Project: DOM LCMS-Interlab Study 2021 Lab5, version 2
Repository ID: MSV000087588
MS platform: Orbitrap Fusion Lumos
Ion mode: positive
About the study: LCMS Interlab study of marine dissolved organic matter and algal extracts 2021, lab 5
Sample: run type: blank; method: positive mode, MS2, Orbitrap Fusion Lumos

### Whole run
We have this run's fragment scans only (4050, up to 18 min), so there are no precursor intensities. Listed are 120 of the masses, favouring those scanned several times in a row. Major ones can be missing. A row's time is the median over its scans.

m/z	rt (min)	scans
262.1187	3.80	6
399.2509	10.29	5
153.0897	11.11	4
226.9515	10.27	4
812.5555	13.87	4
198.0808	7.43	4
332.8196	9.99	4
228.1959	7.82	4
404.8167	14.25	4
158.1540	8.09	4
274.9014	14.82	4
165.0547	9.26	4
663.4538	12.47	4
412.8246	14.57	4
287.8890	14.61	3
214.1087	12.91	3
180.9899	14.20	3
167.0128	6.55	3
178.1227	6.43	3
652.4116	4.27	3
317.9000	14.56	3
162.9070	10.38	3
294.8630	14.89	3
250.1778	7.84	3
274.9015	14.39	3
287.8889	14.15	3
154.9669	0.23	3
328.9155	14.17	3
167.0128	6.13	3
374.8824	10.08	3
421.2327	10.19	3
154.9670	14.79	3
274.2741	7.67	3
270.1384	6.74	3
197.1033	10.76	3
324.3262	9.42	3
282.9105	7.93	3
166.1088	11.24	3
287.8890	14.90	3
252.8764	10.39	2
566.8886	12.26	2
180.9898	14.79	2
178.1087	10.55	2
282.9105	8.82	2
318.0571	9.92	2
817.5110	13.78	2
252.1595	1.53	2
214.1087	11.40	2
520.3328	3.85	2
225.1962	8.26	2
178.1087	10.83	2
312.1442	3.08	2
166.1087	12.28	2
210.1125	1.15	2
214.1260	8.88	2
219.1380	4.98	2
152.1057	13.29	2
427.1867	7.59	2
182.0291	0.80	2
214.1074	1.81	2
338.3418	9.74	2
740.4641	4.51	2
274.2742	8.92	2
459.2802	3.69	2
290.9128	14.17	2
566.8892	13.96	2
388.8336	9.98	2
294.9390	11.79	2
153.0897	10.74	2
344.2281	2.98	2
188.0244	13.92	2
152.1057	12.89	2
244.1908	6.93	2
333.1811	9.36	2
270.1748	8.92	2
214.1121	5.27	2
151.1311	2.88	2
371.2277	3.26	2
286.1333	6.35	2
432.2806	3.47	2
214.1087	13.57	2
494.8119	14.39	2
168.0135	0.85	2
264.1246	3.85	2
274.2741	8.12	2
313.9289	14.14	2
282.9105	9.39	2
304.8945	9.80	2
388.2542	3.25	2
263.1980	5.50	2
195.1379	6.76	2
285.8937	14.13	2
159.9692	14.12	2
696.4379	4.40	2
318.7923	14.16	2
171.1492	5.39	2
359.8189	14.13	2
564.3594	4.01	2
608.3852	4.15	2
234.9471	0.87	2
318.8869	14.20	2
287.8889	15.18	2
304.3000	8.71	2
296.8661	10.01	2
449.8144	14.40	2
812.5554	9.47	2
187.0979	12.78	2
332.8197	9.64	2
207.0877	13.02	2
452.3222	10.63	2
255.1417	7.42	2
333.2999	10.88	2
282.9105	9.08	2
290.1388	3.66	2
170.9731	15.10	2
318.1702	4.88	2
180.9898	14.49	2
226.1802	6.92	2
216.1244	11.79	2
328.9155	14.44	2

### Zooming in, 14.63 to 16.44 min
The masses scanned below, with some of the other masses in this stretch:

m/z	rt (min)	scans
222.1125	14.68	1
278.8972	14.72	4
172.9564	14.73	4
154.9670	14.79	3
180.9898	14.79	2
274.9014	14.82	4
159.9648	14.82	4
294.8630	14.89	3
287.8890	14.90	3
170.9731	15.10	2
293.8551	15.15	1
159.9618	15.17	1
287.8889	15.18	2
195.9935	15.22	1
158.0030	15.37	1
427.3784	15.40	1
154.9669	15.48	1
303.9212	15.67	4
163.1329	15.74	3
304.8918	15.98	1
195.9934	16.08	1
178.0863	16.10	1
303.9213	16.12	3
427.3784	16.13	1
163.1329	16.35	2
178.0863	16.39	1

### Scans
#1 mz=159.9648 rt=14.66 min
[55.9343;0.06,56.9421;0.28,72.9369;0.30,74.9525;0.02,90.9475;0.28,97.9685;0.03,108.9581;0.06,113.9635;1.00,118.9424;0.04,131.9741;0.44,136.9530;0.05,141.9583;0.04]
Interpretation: Likely inorganic or metal-containing ion. (p = 0.80)

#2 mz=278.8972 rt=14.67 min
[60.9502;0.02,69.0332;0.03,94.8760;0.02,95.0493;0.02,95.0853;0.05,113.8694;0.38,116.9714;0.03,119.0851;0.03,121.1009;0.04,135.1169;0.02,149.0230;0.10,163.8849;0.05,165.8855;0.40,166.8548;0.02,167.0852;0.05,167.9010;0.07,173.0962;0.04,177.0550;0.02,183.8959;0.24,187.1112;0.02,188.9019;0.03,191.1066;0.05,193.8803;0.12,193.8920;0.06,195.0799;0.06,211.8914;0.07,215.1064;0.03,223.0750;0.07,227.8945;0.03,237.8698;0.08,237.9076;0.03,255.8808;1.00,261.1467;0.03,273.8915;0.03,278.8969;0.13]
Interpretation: Likely inorganic or metal-containing ion. (p = 0.80)

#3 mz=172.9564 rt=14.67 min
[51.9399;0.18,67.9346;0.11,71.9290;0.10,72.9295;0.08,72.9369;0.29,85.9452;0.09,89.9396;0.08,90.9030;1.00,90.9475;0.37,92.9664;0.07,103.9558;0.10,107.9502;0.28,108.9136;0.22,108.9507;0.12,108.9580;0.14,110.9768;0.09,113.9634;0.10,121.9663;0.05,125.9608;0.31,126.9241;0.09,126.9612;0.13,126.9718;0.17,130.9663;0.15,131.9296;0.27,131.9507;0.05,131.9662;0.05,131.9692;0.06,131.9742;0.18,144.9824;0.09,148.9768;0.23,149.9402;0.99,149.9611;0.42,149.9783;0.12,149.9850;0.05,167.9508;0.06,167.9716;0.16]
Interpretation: Likely inorganic or metal-containing ion. (p = 0.80)

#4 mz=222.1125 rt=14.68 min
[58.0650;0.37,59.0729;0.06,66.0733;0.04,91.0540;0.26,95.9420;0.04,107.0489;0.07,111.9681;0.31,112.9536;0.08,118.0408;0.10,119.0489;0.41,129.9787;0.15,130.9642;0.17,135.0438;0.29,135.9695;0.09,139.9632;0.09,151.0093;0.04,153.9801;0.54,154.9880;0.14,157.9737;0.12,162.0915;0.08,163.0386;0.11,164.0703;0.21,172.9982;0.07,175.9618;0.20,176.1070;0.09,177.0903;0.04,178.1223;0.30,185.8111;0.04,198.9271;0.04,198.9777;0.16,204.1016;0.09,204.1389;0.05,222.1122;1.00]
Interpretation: Composition C12H16NO3+; not identified further. (p = 0.99).
Fragment ions:
222.1122 C12H16NO3+ precursor
204.1016 C12H14NO2+ (loss of H2O)
178.1223 C11H16NO+ (loss of CO2)
177.0903 C11H13O2+ (loss of CH3NO)
176.1070 C11H14NO+ (loss of CH2O2)
164.0703 C9H10NO2+ (loss of C3H6O)
163.0386 C9H7O3+ (loss of C3H9N)
162.0915 C10H12NO+ (loss of C2H4O2)
135.0438 C8H7O2+ (loss of C4H9NO)
119.0489 C8H7O+ (loss of C4H9NO2)
118.0408 C8H6O+•
107.0489 C7H7O+ (loss of C5H9NO2)
91.0540 C7H7+ (loss of C5H9NO3)
58.0650 C3H8N+ (loss of C9H8O3)

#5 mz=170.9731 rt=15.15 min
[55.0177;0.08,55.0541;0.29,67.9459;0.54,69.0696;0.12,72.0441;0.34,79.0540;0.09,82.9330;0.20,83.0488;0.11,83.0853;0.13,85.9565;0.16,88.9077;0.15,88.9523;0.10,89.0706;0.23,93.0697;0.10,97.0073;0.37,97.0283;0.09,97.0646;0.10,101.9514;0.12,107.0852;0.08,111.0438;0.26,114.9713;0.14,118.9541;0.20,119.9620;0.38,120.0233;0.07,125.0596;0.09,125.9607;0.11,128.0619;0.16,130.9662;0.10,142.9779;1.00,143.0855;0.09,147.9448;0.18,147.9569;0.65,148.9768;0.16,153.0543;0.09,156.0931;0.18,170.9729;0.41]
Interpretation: Mass differences fit CO to 142.9779.

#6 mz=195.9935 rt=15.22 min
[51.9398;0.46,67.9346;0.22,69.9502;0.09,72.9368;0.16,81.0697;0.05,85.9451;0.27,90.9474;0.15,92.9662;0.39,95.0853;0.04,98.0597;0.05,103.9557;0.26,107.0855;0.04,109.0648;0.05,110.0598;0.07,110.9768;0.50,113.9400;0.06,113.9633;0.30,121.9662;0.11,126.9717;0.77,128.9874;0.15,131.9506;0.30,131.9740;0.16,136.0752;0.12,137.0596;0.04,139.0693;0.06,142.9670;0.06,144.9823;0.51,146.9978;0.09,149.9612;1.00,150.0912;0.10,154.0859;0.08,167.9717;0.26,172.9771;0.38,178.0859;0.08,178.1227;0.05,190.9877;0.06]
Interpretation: Likely inorganic or metal-containing ion. (p = 0.80)

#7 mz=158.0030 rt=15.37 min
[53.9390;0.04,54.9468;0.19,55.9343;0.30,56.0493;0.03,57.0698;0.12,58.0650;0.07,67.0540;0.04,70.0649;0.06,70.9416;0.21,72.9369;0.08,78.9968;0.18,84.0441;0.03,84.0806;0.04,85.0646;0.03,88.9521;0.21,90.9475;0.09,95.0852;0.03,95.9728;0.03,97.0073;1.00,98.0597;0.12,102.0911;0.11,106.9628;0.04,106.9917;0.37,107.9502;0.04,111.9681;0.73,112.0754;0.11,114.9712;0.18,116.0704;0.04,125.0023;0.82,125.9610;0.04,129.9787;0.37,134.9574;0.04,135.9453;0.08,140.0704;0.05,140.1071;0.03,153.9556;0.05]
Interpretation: Unknown.

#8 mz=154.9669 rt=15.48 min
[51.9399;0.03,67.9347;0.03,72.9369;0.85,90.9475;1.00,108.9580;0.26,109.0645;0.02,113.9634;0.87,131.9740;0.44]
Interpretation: Likely inorganic or metal-containing ion. (p = 0.80)

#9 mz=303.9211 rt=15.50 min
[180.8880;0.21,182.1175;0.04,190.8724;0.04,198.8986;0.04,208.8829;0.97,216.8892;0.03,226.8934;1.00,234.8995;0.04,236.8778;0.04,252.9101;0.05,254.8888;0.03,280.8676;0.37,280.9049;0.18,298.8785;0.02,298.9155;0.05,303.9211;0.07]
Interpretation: Likely inorganic or metal-containing ion. (p = 0.80)

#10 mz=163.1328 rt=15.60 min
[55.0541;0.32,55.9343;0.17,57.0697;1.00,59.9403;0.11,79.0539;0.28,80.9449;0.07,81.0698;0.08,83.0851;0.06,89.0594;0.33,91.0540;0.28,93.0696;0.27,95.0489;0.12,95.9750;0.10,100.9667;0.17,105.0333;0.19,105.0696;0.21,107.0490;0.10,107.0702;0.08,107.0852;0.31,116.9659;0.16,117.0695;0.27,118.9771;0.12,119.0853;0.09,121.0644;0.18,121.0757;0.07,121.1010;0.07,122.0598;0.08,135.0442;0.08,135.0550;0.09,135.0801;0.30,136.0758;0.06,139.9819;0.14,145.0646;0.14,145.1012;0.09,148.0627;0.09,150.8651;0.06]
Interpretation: C8H19O3+; most likely C8H18O3 as [M+H]+. No structure assigned.

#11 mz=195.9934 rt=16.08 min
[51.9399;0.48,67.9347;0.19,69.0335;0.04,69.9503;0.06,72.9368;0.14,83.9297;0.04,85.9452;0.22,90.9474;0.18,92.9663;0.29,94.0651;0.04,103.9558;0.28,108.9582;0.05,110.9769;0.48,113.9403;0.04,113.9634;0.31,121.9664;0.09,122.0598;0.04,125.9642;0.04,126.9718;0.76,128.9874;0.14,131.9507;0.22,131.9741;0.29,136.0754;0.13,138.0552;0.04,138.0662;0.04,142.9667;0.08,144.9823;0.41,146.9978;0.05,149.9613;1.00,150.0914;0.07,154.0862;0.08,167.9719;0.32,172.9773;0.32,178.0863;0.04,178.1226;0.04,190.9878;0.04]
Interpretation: Likely inorganic or metal-containing ion. (p = 0.80)

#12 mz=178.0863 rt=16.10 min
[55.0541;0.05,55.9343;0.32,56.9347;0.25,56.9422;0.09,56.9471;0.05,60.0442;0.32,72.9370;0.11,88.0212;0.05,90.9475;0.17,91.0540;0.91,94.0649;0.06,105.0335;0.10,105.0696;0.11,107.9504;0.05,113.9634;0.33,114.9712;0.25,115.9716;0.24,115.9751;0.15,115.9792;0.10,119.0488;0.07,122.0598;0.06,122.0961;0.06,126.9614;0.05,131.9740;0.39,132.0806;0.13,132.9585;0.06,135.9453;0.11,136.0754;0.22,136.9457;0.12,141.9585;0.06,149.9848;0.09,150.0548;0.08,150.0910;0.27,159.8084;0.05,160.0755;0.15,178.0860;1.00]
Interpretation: Composition C10H12NO2+; not identified further.

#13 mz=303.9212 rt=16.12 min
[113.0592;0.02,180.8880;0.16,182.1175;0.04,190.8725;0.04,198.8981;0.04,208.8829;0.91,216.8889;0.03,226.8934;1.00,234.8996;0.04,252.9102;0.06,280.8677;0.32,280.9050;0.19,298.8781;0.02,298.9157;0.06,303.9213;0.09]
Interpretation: Likely inorganic or metal-containing ion. (p = 0.80)

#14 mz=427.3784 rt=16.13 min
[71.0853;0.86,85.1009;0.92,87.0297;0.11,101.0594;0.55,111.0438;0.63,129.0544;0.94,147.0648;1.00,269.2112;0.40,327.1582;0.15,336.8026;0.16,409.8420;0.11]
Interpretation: C26H51O4+; most likely C26H50O4 as [M+H]+. No structure assigned. (p = 0.99). Class: Fatty Acyls.
Fragment ions:
269.2112 C16H29O3+ (loss of C10H22O)
147.0648 C6H11O4+
129.0544 C6H9O3+
111.0438 C6H7O2+
101.0594 C5H9O2+
85.1009 C6H13+
71.0853 C5H11+

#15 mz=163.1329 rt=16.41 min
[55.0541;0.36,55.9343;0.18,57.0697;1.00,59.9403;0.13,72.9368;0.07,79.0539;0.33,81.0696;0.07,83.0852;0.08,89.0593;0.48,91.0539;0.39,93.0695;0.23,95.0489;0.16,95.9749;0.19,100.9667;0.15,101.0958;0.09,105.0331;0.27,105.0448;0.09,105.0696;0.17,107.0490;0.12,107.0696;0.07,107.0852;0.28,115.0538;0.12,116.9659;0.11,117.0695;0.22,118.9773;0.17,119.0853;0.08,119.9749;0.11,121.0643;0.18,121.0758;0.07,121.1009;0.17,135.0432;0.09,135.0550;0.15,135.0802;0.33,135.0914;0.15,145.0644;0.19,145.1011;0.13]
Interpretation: C8H19O3+; most likely C8H18O3 as [M+H]+. No structure assigned.

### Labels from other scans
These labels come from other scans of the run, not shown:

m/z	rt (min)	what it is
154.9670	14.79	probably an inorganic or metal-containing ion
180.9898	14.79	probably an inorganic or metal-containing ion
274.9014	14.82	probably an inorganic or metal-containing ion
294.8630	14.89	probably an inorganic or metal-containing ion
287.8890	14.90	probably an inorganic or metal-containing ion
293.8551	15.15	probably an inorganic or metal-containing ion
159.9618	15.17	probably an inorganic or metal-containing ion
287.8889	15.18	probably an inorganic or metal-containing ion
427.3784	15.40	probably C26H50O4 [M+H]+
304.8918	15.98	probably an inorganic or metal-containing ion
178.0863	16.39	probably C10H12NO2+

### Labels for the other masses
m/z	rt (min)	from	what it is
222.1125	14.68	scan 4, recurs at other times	C12H16NO3+ (perhaps background, or a peak's tail)
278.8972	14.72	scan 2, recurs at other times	probably an inorganic or metal-containing ion (perhaps background, or a peak's tail)
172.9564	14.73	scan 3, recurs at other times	probably an inorganic or metal-containing ion (perhaps background, or a peak's tail)
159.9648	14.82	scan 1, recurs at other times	probably an inorganic or metal-containing ion (perhaps background, or a peak's tail)
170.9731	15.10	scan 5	unlabelled
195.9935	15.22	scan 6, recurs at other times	probably an inorganic or metal-containing ion (perhaps background, or a peak's tail)
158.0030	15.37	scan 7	unlabelled
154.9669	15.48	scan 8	probably an inorganic or metal-containing ion
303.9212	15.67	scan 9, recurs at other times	probably an inorganic or metal-containing ion (perhaps background, or a peak's tail)
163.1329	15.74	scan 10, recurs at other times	probably C8H18O3 [M+H]+ (perhaps background, or a peak's tail)
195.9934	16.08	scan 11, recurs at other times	probably an inorganic or metal-containing ion (perhaps background, or a peak's tail)
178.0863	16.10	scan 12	probably C10H12NO2+
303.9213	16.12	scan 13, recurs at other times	probably an inorganic or metal-containing ion (perhaps background, or a peak's tail)
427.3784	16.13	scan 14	probably C26H50O4 [M+H]+
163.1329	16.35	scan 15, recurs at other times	probably C8H18O3 [M+H]+ (perhaps background, or a peak's tail)